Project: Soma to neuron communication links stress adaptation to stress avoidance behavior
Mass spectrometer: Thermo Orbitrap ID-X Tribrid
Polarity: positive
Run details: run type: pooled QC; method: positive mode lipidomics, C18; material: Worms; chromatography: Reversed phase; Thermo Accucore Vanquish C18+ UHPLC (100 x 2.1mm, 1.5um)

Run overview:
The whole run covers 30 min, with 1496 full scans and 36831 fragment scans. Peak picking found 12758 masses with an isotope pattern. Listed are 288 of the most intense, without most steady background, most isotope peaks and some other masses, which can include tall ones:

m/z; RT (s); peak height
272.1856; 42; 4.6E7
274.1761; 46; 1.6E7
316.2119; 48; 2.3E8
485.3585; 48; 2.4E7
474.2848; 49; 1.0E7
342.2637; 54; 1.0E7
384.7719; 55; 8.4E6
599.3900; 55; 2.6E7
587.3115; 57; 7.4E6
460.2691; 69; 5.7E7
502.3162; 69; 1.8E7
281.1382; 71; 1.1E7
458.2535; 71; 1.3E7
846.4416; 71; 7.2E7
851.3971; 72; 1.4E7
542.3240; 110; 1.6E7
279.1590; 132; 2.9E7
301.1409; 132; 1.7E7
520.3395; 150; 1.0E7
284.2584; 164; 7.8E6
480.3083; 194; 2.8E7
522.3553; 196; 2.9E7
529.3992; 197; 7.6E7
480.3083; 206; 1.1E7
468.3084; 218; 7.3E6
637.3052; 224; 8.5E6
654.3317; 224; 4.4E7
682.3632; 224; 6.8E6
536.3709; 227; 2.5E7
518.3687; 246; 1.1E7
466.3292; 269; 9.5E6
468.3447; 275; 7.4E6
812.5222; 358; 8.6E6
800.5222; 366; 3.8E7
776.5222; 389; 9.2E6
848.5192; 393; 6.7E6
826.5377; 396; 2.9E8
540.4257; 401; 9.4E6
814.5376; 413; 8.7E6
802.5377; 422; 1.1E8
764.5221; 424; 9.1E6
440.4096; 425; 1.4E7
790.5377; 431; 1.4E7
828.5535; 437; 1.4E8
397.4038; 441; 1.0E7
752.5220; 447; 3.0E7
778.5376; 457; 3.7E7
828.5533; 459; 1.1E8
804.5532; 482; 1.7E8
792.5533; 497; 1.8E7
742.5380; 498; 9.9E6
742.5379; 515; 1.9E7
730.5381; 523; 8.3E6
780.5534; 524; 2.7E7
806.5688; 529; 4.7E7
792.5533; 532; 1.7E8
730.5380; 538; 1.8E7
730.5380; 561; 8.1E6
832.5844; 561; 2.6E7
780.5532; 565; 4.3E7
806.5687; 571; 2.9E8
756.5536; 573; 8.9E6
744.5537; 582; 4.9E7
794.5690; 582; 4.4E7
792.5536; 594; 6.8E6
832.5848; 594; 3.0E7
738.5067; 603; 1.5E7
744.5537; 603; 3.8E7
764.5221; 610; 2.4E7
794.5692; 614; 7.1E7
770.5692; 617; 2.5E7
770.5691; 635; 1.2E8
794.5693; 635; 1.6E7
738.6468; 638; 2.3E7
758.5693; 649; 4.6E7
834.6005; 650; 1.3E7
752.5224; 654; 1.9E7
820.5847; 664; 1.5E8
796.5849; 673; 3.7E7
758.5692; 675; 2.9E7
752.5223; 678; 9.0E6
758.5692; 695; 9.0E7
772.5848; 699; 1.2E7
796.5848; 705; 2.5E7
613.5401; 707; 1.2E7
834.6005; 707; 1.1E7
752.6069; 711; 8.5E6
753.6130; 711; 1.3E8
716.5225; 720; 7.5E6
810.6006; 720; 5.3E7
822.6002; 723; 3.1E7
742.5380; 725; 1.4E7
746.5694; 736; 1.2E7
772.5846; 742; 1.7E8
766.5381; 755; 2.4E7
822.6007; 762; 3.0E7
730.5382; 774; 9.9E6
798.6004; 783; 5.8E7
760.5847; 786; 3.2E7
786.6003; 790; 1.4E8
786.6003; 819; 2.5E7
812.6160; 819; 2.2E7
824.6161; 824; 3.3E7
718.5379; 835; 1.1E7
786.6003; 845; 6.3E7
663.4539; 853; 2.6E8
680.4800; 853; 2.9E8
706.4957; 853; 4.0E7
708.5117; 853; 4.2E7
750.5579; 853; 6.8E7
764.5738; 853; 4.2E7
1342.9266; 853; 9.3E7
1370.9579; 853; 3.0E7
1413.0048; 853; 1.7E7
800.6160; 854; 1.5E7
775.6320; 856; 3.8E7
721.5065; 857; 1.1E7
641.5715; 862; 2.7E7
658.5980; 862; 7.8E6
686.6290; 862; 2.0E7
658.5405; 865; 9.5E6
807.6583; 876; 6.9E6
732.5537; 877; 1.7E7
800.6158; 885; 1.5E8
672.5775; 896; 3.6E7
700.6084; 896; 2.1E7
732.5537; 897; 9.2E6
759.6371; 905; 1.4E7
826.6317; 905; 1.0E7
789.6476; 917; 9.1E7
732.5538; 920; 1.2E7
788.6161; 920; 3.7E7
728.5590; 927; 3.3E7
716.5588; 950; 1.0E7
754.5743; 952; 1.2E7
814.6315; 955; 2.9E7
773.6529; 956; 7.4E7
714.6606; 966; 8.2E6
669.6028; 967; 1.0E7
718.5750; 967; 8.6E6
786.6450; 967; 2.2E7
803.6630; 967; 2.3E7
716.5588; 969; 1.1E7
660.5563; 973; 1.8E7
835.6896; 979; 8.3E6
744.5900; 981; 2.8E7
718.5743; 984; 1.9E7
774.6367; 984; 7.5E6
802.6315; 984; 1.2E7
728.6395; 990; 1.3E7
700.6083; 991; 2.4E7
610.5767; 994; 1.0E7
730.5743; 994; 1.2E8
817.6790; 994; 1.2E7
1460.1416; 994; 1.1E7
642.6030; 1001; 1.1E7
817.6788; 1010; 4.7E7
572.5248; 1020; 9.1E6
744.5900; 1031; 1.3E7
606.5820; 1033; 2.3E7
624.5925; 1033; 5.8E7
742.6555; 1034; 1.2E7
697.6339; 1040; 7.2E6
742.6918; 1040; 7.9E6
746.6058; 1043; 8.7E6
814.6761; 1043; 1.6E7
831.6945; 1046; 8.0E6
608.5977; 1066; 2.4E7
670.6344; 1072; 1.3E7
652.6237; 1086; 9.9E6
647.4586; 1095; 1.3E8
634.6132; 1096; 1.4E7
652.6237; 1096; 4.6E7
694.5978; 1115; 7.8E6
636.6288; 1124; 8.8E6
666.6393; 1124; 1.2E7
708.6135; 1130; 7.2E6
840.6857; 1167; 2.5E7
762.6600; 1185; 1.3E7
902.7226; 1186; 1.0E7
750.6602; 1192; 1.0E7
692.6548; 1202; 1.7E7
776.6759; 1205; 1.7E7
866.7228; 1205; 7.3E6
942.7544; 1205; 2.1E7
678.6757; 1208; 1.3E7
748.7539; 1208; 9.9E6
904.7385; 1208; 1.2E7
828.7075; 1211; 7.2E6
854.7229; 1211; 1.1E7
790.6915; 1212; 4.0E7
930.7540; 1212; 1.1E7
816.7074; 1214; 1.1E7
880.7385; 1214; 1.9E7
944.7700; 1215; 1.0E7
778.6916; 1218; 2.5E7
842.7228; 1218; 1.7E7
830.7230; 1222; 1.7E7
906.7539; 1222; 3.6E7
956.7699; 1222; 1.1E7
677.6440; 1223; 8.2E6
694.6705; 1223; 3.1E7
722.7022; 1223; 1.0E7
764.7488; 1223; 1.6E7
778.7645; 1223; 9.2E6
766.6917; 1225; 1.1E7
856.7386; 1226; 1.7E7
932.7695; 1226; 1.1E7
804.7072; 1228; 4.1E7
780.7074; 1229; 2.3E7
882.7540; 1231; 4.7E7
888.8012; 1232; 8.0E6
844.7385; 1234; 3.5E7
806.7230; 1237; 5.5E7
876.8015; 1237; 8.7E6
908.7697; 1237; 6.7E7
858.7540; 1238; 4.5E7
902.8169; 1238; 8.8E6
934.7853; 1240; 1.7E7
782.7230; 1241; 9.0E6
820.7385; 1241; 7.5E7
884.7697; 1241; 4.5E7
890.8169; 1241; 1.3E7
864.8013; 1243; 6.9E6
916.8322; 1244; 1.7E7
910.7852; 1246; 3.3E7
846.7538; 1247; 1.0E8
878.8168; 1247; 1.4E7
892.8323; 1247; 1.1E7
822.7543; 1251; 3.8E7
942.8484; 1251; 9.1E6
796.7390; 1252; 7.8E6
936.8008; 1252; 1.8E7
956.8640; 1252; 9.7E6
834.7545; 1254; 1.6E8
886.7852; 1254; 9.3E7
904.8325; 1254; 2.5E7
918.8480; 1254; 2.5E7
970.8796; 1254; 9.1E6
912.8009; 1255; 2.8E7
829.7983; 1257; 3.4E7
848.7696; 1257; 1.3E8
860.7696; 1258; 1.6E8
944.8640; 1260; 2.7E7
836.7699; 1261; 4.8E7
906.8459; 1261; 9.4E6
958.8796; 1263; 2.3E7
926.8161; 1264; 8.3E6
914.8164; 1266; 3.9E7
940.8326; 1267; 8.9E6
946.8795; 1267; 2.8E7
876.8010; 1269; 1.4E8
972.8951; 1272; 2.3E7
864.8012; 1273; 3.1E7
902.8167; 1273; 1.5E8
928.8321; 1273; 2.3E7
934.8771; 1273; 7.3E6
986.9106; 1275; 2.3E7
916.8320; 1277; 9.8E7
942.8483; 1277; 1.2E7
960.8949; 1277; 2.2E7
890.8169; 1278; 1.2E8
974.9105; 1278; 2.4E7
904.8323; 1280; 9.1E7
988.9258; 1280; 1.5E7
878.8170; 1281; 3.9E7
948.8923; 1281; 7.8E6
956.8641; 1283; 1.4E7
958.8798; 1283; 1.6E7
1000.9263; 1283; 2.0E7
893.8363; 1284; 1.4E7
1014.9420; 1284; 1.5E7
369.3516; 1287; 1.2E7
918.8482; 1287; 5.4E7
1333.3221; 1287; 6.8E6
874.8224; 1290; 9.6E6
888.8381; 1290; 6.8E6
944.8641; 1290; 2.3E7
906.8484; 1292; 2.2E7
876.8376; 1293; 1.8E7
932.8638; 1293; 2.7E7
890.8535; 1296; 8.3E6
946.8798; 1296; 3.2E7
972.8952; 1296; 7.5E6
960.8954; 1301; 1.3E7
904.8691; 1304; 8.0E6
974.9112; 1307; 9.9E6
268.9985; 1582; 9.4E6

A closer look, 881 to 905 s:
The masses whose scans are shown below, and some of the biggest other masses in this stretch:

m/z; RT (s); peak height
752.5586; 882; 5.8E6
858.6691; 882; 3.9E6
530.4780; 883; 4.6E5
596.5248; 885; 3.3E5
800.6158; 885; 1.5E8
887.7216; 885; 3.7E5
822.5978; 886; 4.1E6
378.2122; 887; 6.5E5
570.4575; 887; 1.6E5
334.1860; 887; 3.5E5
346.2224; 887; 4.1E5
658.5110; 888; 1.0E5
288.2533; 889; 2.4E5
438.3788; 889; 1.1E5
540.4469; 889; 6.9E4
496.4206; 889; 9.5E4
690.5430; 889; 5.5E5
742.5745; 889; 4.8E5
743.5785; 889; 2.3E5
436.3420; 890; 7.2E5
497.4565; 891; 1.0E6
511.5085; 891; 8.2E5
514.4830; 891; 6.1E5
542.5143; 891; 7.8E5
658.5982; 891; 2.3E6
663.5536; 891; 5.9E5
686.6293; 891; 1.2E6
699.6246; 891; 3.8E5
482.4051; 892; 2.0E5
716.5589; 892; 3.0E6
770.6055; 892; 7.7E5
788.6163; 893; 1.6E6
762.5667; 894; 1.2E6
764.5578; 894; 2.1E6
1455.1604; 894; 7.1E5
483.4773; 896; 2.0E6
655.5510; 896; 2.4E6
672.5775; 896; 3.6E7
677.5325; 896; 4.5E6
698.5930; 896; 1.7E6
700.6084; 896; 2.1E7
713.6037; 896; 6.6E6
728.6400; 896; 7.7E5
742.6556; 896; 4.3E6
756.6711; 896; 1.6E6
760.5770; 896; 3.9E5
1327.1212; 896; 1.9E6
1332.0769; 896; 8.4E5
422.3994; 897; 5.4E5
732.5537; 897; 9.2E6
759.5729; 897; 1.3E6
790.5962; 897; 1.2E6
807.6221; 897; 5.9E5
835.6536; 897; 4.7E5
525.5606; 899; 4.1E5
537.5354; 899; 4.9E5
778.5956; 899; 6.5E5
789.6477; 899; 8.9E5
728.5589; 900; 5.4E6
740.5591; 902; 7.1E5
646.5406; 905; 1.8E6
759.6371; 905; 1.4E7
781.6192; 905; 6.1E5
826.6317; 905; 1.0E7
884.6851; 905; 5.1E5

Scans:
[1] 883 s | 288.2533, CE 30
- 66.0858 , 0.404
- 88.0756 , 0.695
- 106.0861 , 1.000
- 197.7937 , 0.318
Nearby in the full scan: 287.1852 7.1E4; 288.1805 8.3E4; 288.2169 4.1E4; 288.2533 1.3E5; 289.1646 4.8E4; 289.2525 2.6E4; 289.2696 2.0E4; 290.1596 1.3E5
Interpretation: C16H34NO3+; most likely C16H33NO3 as [M+H]+. No structure assigned.
Possible structures for C16H33NO3 [M+H]+ (probability): 32% Lauryl diethanolamide, CCCCCCCCCCCC(=O)N(CCO)CCO; 68% other
Fragment ions: 106.0861 C4H12NO2+; 88.0756 C4H10NO+

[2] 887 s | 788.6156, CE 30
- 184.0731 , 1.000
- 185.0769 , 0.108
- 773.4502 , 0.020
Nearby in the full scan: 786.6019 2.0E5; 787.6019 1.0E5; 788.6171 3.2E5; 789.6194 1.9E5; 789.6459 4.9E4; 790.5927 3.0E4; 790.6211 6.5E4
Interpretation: Lipid: PC 36:1 (C44H86NO8P, [M+H]+).
Fragment ions: 184.0731 C5H15NO4P+

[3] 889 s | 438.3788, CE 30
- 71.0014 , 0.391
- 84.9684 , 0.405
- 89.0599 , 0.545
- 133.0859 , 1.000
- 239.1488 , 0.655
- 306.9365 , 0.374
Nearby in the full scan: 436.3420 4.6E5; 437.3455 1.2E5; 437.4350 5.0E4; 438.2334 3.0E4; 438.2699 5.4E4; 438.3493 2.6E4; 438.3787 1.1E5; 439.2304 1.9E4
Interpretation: C23H52NO6+; most likely C23H48O6 as [M+NH4]+. No structure assigned. Likely class: Organooxygen compounds. The spectrum may be mixed.
Possible structures for C23H48O6 [M+NH4]+ (probability): 15% 2-[2-[2-[2-(2-tridecoxyethoxy)ethoxy]ethoxy]ethoxy]ethanol, CCCCCCCCCCCCCOCCOCCOCCOCCOCCO; 5% CCCCCCCCCCCC(C)OCCOCCOCCOCCOCCO (in silico); 80% other
Fragment ions: 239.1488 C10H23O6+

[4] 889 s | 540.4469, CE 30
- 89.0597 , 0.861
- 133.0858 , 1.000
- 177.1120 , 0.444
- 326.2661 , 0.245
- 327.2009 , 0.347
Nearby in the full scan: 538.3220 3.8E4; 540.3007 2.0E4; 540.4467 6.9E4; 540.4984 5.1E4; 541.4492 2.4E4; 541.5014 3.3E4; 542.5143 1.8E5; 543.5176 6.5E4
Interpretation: [M+NH4]+ of C28H58O8; a weak lead is CCCCCCCCCCCCCCOCCOCCOCCOCCOCCOCCOCCO or something close to it. Likely class: Organooxygen compounds. The spectrum may be mixed.
Fragment ions: 327.2009 C14H31O8+

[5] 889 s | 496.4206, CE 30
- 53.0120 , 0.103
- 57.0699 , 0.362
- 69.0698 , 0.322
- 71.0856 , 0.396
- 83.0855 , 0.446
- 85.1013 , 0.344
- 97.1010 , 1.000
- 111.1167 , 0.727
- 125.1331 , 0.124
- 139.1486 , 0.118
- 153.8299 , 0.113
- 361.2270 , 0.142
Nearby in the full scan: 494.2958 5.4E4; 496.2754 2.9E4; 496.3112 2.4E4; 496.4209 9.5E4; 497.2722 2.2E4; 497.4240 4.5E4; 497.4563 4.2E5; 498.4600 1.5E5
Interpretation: C26H58NO7+; most likely C26H54O7 as [M+NH4]+. No structure assigned. This scan alone may not settle the call.
Possible structures for C26H54O7 [M+NH4]+ (probability): 28% 3,6,9,12,15,18-Hexaoxadotriacontan-1-ol, CCCCCCCCCCCCCCOCCOCCOCCOCCOCCOCCO; 5% CCCCCCCCCCCCC(C)OCCOCCOCCOCCOCCOCCO (in silico); 67% other
Fragment ions: 139.1486 C10H19+; 125.1331 C9H17+; 111.1167 C8H15+; 97.1010 C7H13+; 85.1013 C6H13+; 83.0855 C6H11+; 71.0856 C5H11+; 69.0698 C5H9+; 57.0699 C4H9+

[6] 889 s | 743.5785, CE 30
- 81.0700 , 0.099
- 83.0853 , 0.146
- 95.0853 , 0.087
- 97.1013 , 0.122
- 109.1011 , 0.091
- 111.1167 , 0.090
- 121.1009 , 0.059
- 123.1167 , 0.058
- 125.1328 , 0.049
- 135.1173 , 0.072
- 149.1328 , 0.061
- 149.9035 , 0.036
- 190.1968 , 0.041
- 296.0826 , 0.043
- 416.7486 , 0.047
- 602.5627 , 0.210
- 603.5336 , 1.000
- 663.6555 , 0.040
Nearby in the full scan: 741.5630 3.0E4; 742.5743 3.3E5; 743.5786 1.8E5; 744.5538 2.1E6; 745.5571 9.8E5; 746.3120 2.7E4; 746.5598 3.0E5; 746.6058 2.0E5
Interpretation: Likely the lipid PE 37:1 (C42H82NO8P, [M+H-H2O]+). What was isolated is the M+1 isotope of that ion.

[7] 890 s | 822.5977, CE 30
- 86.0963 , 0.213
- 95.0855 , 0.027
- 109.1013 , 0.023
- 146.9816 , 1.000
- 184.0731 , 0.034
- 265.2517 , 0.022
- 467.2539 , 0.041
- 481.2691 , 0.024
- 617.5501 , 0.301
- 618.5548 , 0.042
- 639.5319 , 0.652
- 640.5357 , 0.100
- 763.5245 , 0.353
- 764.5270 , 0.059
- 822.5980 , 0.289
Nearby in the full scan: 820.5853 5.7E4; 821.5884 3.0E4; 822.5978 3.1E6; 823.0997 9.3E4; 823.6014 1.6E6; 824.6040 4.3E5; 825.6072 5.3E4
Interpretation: Ion formula probably C45H86NNaO8P+.
Fragment ions: 822.5980 precursor; 763.5245 C42H77NaO8P+; 617.5501 C40H73O4+; 467.2539 C23H41NaO6P+; 146.9816 C2H5NaO4P+; 86.0963 C5H12N+

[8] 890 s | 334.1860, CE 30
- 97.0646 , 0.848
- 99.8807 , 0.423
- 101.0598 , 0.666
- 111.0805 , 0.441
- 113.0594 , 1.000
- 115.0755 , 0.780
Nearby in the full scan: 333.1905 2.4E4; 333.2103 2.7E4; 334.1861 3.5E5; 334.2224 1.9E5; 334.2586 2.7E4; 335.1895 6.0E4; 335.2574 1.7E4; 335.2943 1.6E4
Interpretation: Composition C15H28NO7+; not identified further.
Fragment ions: 115.0755 C6H11O2+; 113.0594 C6H9O2+; 111.0805 C7H11O+; 101.0598 C5H9O2+; 97.0646 C6H9O+

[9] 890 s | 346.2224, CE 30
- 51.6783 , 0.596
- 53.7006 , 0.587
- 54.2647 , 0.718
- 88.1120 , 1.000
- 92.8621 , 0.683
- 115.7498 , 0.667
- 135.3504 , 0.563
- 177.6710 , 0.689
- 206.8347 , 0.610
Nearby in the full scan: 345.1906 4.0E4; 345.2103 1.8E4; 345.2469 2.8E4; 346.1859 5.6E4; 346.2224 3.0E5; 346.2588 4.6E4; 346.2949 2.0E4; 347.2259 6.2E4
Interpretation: Ion formula probably C17H32NO6+. This scan alone may not settle the call. Much of the strong signal is not assigned to this ion.

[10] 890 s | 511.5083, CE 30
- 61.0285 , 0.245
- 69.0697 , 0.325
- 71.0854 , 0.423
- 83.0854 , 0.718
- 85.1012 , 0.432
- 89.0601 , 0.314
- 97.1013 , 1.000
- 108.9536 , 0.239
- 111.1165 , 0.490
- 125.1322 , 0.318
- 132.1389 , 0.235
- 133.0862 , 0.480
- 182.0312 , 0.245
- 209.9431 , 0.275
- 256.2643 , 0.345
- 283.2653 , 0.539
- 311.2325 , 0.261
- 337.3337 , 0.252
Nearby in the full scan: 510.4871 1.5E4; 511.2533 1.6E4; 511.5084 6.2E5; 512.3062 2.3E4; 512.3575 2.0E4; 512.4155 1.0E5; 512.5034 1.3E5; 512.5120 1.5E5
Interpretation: C33H67O3+; most likely C33H66O3 as [M+H]+. No structure assigned.
Fragment ions: 125.1322 C9H17+; 111.1165 C8H15+; 97.1013 C7H13+; 85.1012 C6H13+; 83.0854 C6H11+; 71.0854 C5H11+; 69.0697 C5H9+; 61.0285 C2H5O2+

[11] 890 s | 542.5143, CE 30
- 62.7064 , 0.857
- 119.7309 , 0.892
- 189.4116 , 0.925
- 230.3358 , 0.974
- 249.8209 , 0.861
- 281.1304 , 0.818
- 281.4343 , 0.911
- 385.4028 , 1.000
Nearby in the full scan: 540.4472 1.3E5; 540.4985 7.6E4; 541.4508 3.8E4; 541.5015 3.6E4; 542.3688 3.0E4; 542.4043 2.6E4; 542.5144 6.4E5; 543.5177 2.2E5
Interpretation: Ion formula probably C33H68NO4+. Much of the strong signal is not assigned to this ion.

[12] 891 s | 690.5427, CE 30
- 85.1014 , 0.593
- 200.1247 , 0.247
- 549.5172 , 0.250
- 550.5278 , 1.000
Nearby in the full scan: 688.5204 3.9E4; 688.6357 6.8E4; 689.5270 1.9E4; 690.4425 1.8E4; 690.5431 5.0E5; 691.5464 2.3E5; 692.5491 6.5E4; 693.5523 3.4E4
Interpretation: Ion formula probably C38H77NO7P+. This scan alone may not settle the call.

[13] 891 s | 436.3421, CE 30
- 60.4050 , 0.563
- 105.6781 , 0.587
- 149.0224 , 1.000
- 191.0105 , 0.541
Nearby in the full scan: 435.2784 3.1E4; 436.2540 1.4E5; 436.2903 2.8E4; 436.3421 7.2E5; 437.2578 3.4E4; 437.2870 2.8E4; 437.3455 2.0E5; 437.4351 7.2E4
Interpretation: Composition C26H46NO4+; not identified further. This scan alone may not settle the call. Much of the strong signal is not assigned to this ion.

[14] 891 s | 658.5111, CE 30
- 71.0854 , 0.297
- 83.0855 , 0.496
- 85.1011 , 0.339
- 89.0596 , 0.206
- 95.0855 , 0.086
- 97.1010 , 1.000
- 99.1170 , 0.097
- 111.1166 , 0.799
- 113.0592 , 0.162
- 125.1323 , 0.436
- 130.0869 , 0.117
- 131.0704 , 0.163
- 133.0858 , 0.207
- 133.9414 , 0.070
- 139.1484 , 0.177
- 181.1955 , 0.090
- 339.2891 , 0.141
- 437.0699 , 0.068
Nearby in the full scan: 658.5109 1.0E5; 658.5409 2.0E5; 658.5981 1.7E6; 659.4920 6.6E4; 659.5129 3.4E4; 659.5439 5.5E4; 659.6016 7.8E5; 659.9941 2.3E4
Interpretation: C33H72NO11+; most likely C33H68O11 as [M+NH4]+. No structure assigned. This scan alone may not settle the call. The spectrum may be mixed.
Possible structures for C33H68O11 [M+NH4]+ (probability): 28% C13-Alcohol-10-ethoxylate, CCCCCCCCCCCCCOCCOCCOCCOCCOCCOCCOCCOCCOCCOCCO; 72% other
Fragment ions: 339.2891 C21H39O3+; 181.1955 C13H25+; 139.1484 C10H19+; 133.0858 C6H13O3+; 131.0704 C6H11O3+; 125.1323 C9H17+; 113.0592 C6H9O2+; 111.1166 C8H15+; 99.1170 C7H15+; 97.1010 C7H13+; 95.0855 C7H11+; 89.0596 C4H9O2+; 85.1011 C6H13+; 83.0855 C6H11+; 71.0854 C5H11+

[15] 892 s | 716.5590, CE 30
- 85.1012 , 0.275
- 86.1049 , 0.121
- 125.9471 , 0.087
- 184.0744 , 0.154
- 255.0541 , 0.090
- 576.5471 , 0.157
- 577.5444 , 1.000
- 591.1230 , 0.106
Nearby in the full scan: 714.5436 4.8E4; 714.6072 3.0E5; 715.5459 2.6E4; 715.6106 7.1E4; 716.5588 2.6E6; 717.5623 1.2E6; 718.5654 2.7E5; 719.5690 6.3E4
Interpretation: Ion formula probably C40H79NO7P+. This scan alone may not settle the call.

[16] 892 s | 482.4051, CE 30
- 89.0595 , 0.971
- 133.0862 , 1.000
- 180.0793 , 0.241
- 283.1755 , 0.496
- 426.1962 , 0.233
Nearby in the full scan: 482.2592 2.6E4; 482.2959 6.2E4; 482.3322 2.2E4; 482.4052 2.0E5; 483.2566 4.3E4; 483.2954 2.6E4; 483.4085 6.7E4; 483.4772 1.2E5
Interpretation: C25H56NO7+; most likely C25H52O7 as [M+NH4]+. No structure assigned. This scan alone may not settle the call.
Possible structures for C25H52O7 [M+NH4]+ (probability): 34% CCCCCCCCCCCCCOCCOCCOCCOCCOCCOCCO; 66% other
Fragment ions: 283.1755 C12H27O7+

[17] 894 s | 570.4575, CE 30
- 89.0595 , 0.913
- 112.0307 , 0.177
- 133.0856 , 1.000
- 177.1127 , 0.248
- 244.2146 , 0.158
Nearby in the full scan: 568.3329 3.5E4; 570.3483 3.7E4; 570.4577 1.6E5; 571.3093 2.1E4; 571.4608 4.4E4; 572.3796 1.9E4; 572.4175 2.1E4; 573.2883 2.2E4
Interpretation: Ion formula probably C29H64NO9+. This scan alone may not settle the call.
Fragment ions: 177.1127 C8H17O4+; 133.0856 C6H13O3+; 89.0595 C4H9O2+

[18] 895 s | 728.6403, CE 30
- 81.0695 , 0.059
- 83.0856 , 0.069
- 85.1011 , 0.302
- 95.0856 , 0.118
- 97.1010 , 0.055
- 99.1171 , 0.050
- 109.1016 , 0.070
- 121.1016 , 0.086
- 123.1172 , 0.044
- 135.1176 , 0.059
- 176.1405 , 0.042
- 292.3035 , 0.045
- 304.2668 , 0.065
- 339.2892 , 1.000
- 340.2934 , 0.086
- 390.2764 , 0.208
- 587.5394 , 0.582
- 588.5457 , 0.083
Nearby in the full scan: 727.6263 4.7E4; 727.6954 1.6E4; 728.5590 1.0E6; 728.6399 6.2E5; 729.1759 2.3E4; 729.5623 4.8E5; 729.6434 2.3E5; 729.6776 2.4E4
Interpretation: By mass alone: 97.1010 C7H13+, 95.0856 C7H11+, 85.1011 C6H13+, 83.0856 C6H11+, 81.0695 C6H9+. No confident formula. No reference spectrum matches. The spectrum may be mixed.

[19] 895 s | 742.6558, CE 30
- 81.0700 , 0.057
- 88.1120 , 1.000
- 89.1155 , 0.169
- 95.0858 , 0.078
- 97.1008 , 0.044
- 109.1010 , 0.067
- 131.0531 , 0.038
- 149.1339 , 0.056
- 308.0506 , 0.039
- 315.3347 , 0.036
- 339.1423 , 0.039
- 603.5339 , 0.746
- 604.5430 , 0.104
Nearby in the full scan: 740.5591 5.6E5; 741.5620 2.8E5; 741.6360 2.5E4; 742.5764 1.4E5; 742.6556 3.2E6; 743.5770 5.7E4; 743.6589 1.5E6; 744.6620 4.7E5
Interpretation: By mass alone: 109.1010 C8H13+, 95.0858 C7H11+, 88.1120 C5H14N+, 81.0700 C6H9+. No confident formula. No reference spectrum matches.

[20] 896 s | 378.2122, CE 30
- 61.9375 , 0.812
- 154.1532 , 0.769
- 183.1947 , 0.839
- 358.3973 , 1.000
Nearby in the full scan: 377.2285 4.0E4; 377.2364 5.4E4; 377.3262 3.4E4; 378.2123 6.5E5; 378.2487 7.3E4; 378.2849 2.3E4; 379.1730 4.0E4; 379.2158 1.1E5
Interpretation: Ion formula probably C17H32NO8+. This scan alone may not settle the call. Much of the strong signal is not assigned to this ion.

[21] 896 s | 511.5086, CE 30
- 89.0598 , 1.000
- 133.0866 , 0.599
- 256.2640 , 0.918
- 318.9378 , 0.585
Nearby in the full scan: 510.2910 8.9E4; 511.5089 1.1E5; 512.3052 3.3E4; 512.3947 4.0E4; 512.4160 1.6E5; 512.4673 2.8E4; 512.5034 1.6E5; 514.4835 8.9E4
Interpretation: C33H67O3+; most likely C33H66O3 as [M+H]+. No structure assigned. This scan alone may not settle the call.

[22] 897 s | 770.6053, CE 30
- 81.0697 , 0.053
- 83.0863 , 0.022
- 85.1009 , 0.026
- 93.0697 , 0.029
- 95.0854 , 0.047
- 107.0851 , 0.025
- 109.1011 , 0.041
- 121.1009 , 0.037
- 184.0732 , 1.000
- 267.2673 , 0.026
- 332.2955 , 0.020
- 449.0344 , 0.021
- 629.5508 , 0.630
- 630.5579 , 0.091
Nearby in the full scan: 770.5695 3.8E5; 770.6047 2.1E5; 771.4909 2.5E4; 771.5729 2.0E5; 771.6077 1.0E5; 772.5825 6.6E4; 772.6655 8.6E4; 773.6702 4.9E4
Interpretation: Likely the lipid PC O-36:3 (C44H84NO7P, [M+H]+). The spectrum may be mixed.
Fragment ions: 630.5579 C37H77NO4P+; 629.5508 C41H73O4+; 184.0732 C5H15NO4P+; 109.1011 C8H13+; 95.0854 C7H11+; 81.0697 C6H9+

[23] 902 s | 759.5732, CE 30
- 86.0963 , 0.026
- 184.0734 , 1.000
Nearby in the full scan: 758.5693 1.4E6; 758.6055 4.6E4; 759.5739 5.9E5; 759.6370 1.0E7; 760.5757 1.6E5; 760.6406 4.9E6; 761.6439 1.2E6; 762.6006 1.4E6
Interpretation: Likely the lipid PC 34:2 (C42H80NO8P, [M+H]+). What was isolated is the M+1 isotope of that ion. The spectrum may be mixed.

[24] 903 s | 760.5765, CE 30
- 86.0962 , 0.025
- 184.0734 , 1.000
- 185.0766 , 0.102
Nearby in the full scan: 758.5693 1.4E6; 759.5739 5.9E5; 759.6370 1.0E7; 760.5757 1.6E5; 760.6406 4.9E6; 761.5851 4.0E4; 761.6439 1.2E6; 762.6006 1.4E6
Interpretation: A weak lead: PC 34:2, C42H80NO8P, [M+H]+. What was isolated is the M+2 isotope of that ion. The spectrum may be mixed.

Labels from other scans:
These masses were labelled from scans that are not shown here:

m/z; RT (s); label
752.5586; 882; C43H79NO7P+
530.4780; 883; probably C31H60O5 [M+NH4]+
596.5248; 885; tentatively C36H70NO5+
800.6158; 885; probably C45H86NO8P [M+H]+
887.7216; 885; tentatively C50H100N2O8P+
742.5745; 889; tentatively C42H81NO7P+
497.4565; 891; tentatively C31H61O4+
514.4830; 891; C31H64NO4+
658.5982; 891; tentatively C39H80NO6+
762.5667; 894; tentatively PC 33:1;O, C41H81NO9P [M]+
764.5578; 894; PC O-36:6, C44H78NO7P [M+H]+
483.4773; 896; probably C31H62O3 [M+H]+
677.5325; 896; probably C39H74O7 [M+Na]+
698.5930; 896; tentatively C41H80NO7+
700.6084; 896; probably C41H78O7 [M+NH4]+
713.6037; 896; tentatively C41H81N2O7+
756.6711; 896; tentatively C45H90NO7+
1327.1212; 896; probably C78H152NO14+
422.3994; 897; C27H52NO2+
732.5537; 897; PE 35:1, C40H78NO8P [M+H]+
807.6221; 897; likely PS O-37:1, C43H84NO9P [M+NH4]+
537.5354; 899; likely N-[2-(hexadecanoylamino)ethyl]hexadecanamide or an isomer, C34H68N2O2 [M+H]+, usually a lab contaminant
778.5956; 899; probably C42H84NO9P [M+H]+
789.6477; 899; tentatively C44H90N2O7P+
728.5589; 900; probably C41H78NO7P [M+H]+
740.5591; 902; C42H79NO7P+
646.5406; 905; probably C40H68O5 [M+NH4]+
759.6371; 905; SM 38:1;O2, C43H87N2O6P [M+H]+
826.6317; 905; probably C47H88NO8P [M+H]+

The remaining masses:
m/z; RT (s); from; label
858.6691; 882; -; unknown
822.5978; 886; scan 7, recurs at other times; tentatively C45H86NNaO8P+ (perhaps background, or a peak's tail)
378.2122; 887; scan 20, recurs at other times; tentatively C17H32NO8+ (the spectrum may be mixed) (perhaps background, or a peak's tail)
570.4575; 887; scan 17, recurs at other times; tentatively C29H64NO9+ (perhaps background, or a peak's tail)
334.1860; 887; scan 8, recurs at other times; C15H28NO7+ (perhaps background, or a peak's tail)
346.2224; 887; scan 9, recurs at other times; tentatively C17H32NO6+ (the spectrum may be mixed) (perhaps background, or a peak's tail)
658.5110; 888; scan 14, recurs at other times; probably C33H68O11 [M+NH4]+ (the spectrum may be mixed) (perhaps background, or a peak's tail)
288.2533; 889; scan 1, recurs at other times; probably C16H33NO3 [M+H]+ (perhaps background, or a peak's tail)
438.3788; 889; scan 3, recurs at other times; probably C23H48O6 [M+NH4]+ (the spectrum may be mixed) (perhaps background, or a peak's tail)
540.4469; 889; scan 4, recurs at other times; tentatively CCCCCCCCCCCCCCOCCOCCOCCOCCOCCOCCOCCO or an isomer, C28H58O8 [M+NH4]+ (the spectrum may be mixed), usually a lab contaminant (perhaps background, or a peak's tail)
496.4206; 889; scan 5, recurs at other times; probably C26H54O7 [M+NH4]+ (perhaps background, or a peak's tail)
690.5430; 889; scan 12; tentatively C38H77NO7P+
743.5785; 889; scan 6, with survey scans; probably an isotope peak of 742.5745
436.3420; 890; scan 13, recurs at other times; probably C26H46NO4+ (the spectrum may be mixed) (perhaps background, or a peak's tail)
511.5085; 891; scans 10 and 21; probably C33H66O3 [M+H]+
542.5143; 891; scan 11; tentatively C33H68NO4+ (the spectrum may be mixed)
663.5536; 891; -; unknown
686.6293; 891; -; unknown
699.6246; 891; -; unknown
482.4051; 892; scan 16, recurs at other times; probably C25H52O7 [M+NH4]+ (perhaps background, or a peak's tail)
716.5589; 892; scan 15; tentatively C40H79NO7P+
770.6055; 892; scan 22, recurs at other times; likely PC O-36:3, C44H84NO7P [M+H]+ (the spectrum may be mixed) (perhaps background, or a peak's tail)
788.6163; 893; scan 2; PC 36:1, C44H86NO8P [M+H]+
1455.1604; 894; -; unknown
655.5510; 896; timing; probably [M+H]+ of the molecule that gives 677.5325 (C39H74O7)
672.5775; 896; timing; probably [M+NH4]+ of the molecule that gives 677.5325 (C39H74O7)
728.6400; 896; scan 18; unknown
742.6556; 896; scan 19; unknown
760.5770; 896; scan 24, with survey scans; probably an isotope peak of 758.5693
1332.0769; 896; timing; probably [2M+Na]+ of the molecule that gives 677.5325 (C39H74O7)
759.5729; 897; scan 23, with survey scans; probably an isotope peak of 758.5693
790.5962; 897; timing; probably [M+H]+ of the molecule that gives 807.6221 (likely PS O-37:1)
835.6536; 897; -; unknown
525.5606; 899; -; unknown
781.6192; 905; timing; probably [M+Na]+ of the molecule that gives 759.6371 (SM 38:1;O2)
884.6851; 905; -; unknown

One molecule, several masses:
- At 896 s, 4 masses probably come from one molecule, C39H74O7: 677.5325 [M+Na]+, 655.5510 [M+H]+, 672.5775 [M+NH4]+ and 1332.0769 [2M+Na]+.
- At 897 s, 2 masses probably come from one molecule, likely PS O-37:1 (C43H84NO9P): 807.6221 [M+NH4]+ and 790.5962 [M+H]+.
- At 905 s, 2 masses probably come from one molecule, SM 38:1;O2 (C43H87N2O6P): 759.6371 [M+H]+ and 781.6192 [M+Na]+.